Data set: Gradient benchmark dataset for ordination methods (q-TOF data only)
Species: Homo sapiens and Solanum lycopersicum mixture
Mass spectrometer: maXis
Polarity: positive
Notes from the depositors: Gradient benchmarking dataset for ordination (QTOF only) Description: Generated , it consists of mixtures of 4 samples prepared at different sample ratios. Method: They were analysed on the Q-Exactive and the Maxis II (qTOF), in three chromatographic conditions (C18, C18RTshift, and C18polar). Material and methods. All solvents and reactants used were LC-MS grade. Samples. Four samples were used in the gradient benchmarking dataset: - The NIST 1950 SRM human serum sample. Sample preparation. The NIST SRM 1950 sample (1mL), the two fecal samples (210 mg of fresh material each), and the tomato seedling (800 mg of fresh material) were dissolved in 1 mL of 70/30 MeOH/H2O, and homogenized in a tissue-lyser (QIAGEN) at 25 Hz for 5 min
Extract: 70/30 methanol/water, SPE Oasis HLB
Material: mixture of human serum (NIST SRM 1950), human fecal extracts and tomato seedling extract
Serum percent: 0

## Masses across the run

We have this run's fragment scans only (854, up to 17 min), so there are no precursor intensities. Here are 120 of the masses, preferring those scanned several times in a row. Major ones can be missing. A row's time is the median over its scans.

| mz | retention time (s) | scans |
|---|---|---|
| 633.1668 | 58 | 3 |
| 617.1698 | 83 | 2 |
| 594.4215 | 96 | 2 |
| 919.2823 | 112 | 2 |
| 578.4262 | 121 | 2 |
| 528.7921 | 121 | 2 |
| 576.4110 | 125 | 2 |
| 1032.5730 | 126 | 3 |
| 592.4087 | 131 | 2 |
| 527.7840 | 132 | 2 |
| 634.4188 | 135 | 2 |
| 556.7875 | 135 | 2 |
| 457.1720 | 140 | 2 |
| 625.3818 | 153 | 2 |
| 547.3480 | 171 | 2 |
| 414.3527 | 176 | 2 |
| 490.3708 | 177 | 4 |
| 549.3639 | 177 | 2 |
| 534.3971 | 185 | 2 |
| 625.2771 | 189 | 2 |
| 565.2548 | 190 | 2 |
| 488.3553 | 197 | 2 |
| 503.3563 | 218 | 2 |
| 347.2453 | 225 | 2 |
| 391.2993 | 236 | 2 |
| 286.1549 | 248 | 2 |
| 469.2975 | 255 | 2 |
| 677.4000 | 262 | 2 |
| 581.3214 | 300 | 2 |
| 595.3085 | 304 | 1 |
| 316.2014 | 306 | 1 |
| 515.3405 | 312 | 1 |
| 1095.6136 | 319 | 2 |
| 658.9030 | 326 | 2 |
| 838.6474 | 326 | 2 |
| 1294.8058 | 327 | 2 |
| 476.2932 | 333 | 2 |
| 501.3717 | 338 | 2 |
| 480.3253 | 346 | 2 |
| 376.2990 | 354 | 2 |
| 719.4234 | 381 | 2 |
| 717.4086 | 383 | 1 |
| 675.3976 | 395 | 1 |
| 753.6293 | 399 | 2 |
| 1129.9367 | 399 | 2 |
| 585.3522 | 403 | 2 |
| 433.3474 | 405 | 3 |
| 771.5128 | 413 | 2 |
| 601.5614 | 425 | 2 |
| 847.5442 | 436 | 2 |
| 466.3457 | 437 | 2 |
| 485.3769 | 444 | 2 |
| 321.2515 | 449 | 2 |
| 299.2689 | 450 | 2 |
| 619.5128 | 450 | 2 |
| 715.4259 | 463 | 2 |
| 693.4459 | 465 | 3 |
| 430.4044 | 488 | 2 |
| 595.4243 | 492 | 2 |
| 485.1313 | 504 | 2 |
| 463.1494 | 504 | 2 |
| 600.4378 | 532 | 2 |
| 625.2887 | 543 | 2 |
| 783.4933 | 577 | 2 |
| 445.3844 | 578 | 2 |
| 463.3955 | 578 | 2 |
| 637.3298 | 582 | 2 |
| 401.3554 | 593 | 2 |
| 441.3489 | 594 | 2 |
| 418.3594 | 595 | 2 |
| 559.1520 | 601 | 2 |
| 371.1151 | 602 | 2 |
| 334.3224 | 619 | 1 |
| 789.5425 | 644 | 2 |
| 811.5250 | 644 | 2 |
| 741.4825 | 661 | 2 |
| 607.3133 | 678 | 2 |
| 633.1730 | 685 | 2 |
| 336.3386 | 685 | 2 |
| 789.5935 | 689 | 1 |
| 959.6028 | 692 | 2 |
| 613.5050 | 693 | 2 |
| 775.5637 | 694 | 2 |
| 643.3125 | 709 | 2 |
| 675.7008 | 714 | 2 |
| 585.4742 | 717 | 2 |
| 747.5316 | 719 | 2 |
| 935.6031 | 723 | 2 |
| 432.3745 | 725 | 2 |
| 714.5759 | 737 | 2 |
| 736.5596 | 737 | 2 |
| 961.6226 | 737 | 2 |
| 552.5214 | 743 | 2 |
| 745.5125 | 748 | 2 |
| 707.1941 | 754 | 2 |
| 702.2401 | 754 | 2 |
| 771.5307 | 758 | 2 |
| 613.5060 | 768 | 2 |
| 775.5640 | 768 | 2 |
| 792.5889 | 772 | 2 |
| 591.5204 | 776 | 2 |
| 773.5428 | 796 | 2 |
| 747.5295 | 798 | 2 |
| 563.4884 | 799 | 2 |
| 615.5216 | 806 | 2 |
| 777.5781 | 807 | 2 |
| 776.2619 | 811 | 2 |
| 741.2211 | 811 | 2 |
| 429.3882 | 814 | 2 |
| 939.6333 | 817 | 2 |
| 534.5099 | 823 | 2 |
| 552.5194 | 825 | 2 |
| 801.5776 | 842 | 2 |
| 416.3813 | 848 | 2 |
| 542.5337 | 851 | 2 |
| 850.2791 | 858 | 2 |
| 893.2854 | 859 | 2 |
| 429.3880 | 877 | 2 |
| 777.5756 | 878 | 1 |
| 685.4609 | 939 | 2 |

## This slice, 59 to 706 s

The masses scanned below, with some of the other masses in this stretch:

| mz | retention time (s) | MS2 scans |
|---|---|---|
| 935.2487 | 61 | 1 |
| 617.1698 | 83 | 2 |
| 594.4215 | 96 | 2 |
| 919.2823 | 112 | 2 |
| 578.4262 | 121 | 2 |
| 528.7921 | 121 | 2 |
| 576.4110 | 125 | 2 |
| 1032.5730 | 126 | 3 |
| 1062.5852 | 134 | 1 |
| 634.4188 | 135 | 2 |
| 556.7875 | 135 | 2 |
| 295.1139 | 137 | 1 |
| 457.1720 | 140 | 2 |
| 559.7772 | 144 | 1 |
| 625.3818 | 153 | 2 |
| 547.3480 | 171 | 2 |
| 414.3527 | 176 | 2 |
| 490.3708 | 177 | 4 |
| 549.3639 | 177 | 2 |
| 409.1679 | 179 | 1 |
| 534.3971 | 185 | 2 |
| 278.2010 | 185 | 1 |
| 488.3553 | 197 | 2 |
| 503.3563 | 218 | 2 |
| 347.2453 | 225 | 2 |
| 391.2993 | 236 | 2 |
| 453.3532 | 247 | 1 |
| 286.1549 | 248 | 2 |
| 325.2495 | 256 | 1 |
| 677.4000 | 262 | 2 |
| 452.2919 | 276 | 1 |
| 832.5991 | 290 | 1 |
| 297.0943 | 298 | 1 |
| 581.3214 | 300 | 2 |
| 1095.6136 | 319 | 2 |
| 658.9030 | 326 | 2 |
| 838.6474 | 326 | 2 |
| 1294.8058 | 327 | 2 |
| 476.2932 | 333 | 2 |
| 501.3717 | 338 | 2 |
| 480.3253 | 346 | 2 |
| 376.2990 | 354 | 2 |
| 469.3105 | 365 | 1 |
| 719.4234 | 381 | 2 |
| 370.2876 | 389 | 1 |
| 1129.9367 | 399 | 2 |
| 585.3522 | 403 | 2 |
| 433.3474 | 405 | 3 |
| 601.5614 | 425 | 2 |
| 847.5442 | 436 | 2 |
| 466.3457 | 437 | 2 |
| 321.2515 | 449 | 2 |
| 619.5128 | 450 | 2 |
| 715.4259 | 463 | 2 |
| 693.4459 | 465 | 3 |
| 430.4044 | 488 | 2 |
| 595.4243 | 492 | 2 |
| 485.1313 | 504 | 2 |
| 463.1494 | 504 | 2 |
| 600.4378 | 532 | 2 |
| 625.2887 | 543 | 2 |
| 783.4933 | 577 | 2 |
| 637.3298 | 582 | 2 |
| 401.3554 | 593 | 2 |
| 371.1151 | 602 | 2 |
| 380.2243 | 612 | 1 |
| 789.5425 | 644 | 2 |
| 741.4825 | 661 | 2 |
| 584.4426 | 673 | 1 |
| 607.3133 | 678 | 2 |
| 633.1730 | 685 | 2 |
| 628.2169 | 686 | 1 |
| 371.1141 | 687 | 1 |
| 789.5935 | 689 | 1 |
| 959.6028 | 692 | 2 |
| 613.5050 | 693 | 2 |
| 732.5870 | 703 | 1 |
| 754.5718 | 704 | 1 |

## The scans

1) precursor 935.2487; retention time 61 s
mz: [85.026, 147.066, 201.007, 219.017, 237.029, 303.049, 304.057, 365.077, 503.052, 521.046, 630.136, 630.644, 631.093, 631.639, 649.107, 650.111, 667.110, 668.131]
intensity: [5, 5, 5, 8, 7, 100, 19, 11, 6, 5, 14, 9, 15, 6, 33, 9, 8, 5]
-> Ion formula probably C42H47O24+. Estimated probability 0.81. Class: Flavonoids.
Annotated peaks: 667.110 C28H27O19+; 365.077 C24H13O4+; 303.049 C15H11O7+; 147.066 C6H11O4+

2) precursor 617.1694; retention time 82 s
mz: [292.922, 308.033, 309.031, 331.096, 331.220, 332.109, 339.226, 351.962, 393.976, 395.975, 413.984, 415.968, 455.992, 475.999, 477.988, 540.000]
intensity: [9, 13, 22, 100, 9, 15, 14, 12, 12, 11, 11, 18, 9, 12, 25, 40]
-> Ion formula probably C24H34NaO17+. Estimated probability 0.57.

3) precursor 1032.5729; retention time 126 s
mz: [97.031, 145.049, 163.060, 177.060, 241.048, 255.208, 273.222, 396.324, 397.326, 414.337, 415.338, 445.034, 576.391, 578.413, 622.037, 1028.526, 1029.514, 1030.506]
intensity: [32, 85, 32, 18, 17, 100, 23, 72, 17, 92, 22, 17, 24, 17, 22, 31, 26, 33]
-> Ion formula probably C51H86NO20+. Estimated probability 0.64.
Annotated peaks: 578.413 C37H56NO4+; 576.391 C33H54NO7+; 414.337 C27H44NO2+; 396.324 C27H42NO+; 273.222 C19H29O+; 255.208 C19H27+; 241.048 C14H9O4+; 163.060 C6H11O5+; 145.049 C6H9O4+

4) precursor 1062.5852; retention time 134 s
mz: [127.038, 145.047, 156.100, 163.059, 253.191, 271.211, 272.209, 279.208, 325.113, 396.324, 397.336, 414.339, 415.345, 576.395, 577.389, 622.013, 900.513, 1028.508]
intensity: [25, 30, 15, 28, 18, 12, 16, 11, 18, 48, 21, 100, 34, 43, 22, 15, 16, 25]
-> Ion formula probably C52H88NO21+. Estimated probability 0.59.
Annotated peaks: 414.339 C27H44NO2+; 396.324 C27H42NO+; 325.113 C12H21O10+; 279.208 C21H27+; 163.059 C6H11O5+; 156.100 C8H14NO2+; 127.038 C6H7O3+

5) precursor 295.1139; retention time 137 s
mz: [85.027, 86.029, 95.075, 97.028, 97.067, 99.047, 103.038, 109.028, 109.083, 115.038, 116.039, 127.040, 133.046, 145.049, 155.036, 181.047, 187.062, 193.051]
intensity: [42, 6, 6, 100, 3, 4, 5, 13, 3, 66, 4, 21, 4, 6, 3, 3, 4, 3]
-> Ion formula probably C10H19N2O8+. Estimated probability 0.73.
Annotated peaks: 187.062 C8H11O5+ loss of C2H8N2O3; 145.049 C6H9O4+ loss of C4H10N2O4; 127.040 C6H7O3+ loss of C4H12N2O5; 115.038 C5H7O3+ loss of C5H12N2O5; 109.028 C6H5O2+; 103.038 C4H7O3+ loss of C6H12N2O5; 97.028 C5H5O2+ loss of C5H14N2O6; 85.027 C4H5O2+
Ranked candidates for C10H15NO8 [M+NH4]+: O=C1CCC(=O)N1OC1OC(CO)C(O)C(O)C1O, p=0.40; N#CC(CC(=O)O)OC1OC(CO)C(O)C(O)C1O (in silico), p=0.05; something else, p=0.55

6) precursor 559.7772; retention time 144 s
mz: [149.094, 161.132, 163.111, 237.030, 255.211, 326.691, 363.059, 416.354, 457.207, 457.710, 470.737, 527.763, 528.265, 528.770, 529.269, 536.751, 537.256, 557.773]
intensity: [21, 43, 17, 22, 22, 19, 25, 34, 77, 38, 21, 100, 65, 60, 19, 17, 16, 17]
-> Ion formula probably C12H14Br3NNaO4S2+. Much of the strong signal is not assigned to this ion.

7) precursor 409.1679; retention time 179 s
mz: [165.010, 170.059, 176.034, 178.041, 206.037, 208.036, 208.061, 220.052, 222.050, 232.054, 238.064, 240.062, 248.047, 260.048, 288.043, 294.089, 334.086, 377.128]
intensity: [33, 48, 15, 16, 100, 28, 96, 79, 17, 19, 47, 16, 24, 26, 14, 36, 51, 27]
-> Reads as metal adduct ion. Estimated probability 0.66.

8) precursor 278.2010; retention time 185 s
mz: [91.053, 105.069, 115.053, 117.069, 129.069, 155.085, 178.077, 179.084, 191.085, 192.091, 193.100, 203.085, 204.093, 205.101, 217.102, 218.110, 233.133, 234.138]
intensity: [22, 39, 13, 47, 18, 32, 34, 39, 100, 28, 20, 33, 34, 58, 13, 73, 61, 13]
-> Likely calcium adduct ion: CaC12H32NO3+. Estimated probability 0.51.

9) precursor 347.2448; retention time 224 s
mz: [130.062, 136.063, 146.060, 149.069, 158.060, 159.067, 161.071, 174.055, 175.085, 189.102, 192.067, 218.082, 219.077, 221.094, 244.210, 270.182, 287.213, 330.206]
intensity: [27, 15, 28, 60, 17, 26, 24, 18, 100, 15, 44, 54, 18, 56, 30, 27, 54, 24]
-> Likely calcium adduct ion: CaC15H37N3O3+. Estimated probability 0.61.

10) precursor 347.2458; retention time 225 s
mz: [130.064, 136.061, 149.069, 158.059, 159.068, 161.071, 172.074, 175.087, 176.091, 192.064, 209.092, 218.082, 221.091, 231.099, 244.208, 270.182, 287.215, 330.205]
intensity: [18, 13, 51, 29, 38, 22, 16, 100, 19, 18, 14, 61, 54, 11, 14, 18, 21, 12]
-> Likely calcium adduct ion: CaC15H37N3O3+. Estimated probability 0.61.

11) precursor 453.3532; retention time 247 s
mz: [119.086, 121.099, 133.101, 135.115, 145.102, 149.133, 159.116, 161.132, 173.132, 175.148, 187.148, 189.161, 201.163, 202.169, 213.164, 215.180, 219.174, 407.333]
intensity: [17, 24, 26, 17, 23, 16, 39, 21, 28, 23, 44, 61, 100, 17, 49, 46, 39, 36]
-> Ion C27H49O5+, likely [M+H]+ of C27H48O5; structure open. A better scan would help confirm this. Estimated probability 0.76.
Annotated peaks: 219.174 C15H23O+; 215.180 C16H23+; 213.164 C16H21+; 201.163 C15H21+; 189.161 C14H21+; 187.148 C14H19+; 175.148 C13H19+; 173.132 C13H17+; 161.132 C12H17+; 159.116 C12H15+; 149.133 C11H17+; 145.102 C11H13+; 135.115 C10H15+; 133.101 C10H13+; 119.086 C9H11+

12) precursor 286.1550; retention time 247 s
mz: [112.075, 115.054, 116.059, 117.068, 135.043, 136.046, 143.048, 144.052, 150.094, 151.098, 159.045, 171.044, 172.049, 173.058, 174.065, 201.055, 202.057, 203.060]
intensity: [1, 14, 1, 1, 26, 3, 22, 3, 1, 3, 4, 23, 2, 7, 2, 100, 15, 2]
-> Ion formula probably C16H20N3O2+. Estimated probability 0.65.
Annotated peaks: 173.058 C11H9O2+ loss of C5H11N3; 171.044 C11H7O2+ loss of C5H13N3; 143.048 C10H7O+ loss of C6H13N3O; 135.043 C8H7O2+ loss of C8H13N3; 115.054 C9H7+ loss of C7H13N3O2

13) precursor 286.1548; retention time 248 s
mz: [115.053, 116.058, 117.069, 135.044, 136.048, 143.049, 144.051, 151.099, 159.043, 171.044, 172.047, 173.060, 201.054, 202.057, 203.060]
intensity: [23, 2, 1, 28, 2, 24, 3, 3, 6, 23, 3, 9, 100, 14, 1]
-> Ion formula probably C16H20N3O2+. Estimated probability 0.65.
Annotated peaks: 173.060 C11H9O2+ loss of C5H11N3; 171.044 C11H7O2+ loss of C5H13N3; 159.043 C10H7O2+ loss of C6H13N3; 143.049 C10H7O+ loss of C6H13N3O; 135.044 C8H7O2+ loss of C8H13N3; 115.053 C9H7+ loss of C7H13N3O2

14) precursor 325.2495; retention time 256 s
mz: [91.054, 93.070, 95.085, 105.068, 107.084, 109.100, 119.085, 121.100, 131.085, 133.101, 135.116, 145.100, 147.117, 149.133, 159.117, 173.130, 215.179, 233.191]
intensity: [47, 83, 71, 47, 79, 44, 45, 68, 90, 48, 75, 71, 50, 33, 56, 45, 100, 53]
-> Ion formula probably C21H34NaO+. This ion alone may not settle the call. Estimated probability 0.89.
Annotated peaks: 233.191 C16H25O+ loss of C5H9Na; 159.117 C12H15+ loss of C9H19NaO; 149.133 C11H17+ loss of C10H17NaO; 147.117 C11H15+ loss of C10H19NaO; 133.101 C10H13+ loss of C11H21NaO; 131.085 C10H11+ loss of C11H23NaO; 95.085 C7H11+; 93.070 C7H9+

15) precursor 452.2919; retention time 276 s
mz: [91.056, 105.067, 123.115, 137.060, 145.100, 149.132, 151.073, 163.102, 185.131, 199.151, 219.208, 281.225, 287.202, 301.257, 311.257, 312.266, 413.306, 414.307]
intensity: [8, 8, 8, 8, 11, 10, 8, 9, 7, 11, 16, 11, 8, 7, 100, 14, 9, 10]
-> Tentatively Solasodine, CC1CCC2(NC1)OC1CC3C4CC=C5CC(O)CCC5(C)C4CCC3(C)C1C2C or a related isomer (C27H43NO2, [M+K]+). This ion alone may not settle the call. Estimated probability 0.59.
Annotated peaks: 312.266 C22H34N+ loss of C5H9KO2; 287.202 C19H27O2+ loss of C8H16KN; 219.208 C16H27+; 185.131 C14H17+; 151.073 C9H11O2+; 149.132 C11H17+; 145.100 C11H13+; 137.060 C8H9O2+; 123.115 C9H15+; 91.056 C7H7+

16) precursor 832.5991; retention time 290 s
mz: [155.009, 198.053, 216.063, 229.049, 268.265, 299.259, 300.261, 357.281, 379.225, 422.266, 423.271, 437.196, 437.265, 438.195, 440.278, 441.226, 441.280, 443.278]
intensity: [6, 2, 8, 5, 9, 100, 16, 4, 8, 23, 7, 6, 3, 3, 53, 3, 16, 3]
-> Ion formula probably C45H87NO10P+. Estimated probability 0.55.
Annotated peaks: 357.281 C24H37O2+; 299.259 C18H35O3+; 268.265 C17H34NO+; 155.009 C3H8O5P+
Ranked candidates for C45H86NO10P [M+H]+: CCCCCCCCC=CCCCCCCCCCCCCCC(=O)NC(COP(=O)(O)OCC(O)COC(=O)CCCCCCCCCCCCCC)C(=O)O, p=0.43; something else, p=0.57

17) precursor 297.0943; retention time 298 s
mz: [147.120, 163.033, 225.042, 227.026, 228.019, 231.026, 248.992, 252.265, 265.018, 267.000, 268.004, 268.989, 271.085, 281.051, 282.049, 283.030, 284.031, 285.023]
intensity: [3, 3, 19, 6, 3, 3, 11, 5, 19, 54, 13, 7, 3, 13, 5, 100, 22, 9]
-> Reads as siloxane background ion. Estimated probability 0.95.

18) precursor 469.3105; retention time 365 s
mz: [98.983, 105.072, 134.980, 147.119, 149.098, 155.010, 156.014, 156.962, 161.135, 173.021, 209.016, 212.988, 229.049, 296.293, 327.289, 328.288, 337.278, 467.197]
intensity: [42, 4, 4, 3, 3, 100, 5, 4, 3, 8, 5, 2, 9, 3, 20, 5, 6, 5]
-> Ion formula probably C22H47NO7P+. What was isolated is the M+1 isotope of that ion. Estimated probability 0.56.

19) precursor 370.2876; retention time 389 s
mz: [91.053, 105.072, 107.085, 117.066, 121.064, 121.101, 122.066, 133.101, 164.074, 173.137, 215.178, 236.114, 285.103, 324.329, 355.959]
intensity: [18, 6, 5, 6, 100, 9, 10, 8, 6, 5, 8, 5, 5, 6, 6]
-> Ion formula probably C23H36N3O+. Estimated probability 0.68.
Annotated peaks: 215.178 C16H23+ loss of C7H13N3O; 133.101 C10H13+; 121.101 C9H13+; 121.064 C8H9O+; 107.085 C8H11+; 91.053 C7H7+

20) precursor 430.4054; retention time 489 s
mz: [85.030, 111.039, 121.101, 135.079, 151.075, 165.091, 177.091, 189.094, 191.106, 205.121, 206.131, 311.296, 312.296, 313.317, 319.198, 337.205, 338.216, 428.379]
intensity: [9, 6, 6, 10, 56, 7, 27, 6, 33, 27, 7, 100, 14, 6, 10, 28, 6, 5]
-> Ion formula probably C29H52NO+. This spectrum alone may not be enough to confirm it. Much of the strong signal is not assigned to this ion.

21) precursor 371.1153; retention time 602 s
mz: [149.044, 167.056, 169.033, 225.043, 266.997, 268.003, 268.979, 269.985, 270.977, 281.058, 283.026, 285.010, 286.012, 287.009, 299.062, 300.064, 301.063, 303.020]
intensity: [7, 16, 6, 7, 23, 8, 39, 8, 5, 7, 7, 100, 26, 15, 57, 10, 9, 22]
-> Reads as siloxane background ion. Estimated probability 0.95.

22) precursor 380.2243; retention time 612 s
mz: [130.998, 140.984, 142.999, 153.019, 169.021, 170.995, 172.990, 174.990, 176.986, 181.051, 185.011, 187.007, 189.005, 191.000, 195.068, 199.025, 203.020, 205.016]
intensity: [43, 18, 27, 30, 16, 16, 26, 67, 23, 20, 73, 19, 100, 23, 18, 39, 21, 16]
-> Reads as metal adduct ion. Estimated probability 0.65.

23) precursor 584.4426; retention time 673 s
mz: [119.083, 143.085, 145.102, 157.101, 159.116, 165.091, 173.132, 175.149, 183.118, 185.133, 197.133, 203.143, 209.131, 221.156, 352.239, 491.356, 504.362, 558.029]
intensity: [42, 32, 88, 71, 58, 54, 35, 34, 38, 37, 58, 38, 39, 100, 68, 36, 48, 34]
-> Ion formula probably C40H58NO2+. A better scan would help confirm this. Estimated probability 0.76.
Annotated peaks: 504.362 C37H46N+; 221.156 C14H21O2+; 209.131 C16H17+; 203.143 C14H19O+; 197.133 C15H17+; 185.133 C14H17+; 183.118 C14H15+; 175.149 C13H19+; 173.132 C13H17+; 165.091 C10H13O2+; 159.116 C12H15+; 157.101 C12H13+; 145.102 C11H13+; 143.085 C11H11+

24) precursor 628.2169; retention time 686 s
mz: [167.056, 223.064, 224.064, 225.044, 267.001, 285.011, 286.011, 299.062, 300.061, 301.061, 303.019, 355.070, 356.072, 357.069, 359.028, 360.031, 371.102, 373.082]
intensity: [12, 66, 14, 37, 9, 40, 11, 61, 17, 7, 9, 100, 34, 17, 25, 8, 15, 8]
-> Reads as siloxane background ion. Estimated probability 0.95.

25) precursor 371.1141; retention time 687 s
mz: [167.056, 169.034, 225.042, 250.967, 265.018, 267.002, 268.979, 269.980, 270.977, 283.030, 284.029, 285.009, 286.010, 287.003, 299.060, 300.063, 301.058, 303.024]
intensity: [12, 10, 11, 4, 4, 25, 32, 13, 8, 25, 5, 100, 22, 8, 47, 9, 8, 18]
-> Reads as siloxane background ion. Estimated probability 0.95.

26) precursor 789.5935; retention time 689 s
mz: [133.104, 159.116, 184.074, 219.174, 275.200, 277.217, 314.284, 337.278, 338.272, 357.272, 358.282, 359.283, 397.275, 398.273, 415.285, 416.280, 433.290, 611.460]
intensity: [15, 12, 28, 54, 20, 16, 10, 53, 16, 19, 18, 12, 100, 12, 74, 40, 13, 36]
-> Ion C46H82N2O6P+, likely [M+H]+ of C46H81N2O6P; structure open. A better scan would help confirm this. Estimated probability 0.74.
Annotated peaks: 314.284 C22H36N+; 277.217 C18H29O2+; 275.200 C18H27O2+; 219.174 C15H23O+; 159.116 C12H15+

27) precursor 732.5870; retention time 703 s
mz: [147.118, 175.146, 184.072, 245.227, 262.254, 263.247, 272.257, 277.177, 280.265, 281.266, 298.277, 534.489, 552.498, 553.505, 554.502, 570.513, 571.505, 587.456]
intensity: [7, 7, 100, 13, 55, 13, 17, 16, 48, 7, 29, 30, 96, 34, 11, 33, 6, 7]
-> Tentatively the lipid PC O-33:1 (C41H82NO7P, [M+H]+). Estimated probability 0.56.
Annotated peaks: 552.498 C34H66NO4+ loss of C7H17O3P; 534.489 C34H64NO3+; 298.277 C18H36NO2+; 280.265 C18H34NO+; 277.177 C17H25O3+; 272.257 C16H34NO2+; 262.254 C18H32N+; 245.227 C18H29+; 184.072 C5H15NO4P+; 147.118 C11H15+

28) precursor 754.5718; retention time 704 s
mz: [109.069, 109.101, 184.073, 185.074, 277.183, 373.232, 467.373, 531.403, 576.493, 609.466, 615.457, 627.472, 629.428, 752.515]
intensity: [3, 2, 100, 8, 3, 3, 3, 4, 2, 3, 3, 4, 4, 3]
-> Elutes with scan 27, and together they fit one molecule, C41H82NO7P, as [M+H]+ there and [M+Na]+ here. From this scan alone: Ion formula probably C43H81NO7P+. Estimated probability 0.53.
Annotated peaks: 627.472 C36H68O6P+ loss of C7H13NO; 184.073 C5H15NO4P+

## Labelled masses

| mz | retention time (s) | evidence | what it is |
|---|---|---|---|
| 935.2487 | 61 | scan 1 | tentatively C42H47O24+ |
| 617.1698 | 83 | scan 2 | tentatively C24H34NaO17+ |
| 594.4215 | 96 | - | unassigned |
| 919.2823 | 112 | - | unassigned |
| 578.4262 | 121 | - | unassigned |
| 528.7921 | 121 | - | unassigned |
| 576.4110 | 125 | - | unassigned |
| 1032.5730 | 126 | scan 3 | tentatively C51H86NO20+ |
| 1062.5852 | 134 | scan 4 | tentatively C52H88NO21+ |
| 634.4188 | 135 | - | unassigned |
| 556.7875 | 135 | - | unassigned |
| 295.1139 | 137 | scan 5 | tentatively C10H19N2O8+ |
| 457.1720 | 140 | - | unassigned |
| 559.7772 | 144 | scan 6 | tentatively C12H14Br3NNaO4S2+ (the spectrum may be mixed) |
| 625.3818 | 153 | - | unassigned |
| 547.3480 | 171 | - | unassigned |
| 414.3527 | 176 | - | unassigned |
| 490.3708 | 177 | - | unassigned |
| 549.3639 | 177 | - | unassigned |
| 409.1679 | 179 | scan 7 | probably a metal adduct ion |
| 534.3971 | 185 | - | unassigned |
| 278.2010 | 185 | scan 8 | probably a calcium adduct ion |
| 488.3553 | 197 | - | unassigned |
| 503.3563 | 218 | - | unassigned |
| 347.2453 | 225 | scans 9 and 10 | probably a calcium adduct ion |
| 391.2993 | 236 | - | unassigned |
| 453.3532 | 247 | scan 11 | probably C27H48O5 [M+H]+ |
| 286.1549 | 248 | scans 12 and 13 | tentatively C16H20N3O2+ |
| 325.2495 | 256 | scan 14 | tentatively C21H34NaO+ |
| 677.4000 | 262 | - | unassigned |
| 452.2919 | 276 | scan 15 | tentatively Solasodine or an isomer, C27H43NO2 [M+K]+ |
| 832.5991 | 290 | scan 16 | tentatively C45H87NO10P+ |
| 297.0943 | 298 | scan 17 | probably a siloxane background ion |
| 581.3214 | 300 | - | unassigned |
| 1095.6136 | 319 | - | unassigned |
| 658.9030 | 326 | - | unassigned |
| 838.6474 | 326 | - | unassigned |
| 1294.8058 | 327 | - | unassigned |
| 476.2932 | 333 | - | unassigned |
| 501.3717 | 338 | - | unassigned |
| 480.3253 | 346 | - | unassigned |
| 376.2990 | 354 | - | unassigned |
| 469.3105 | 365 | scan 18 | perhaps an isotope peak of C22H47NO7P+ |
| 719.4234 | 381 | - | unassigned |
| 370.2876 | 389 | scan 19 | tentatively C23H36N3O+ |
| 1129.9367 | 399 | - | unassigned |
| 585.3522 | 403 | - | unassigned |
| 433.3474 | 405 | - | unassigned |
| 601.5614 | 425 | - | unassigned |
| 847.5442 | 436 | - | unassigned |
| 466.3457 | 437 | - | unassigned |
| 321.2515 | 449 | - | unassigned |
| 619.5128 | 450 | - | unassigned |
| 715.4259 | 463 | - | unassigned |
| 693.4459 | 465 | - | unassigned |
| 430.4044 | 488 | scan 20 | tentatively C29H52NO+ (the spectrum may be mixed) |
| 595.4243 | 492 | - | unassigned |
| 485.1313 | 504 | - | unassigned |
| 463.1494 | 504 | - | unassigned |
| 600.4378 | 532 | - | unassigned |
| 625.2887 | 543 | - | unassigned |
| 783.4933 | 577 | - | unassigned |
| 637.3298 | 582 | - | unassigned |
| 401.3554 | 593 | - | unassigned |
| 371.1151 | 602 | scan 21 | probably a siloxane background ion |
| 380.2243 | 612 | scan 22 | probably a metal adduct ion |
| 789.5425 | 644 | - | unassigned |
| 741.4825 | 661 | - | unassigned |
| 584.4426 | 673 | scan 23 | tentatively C40H58NO2+ |
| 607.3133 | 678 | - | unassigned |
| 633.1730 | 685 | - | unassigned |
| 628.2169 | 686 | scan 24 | probably a siloxane background ion |
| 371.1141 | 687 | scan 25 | probably a siloxane background ion |
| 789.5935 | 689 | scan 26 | probably C46H81N2O6P [M+H]+ |
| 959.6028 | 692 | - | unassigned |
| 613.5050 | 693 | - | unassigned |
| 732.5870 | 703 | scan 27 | tentatively PC O-33:1, C41H82NO7P [M+H]+ |
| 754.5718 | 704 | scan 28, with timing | tentatively C43H81NO7P+, though it may just be [M+Na]+ of the molecule that gives 732.5870 (tentatively PC O-33:1) |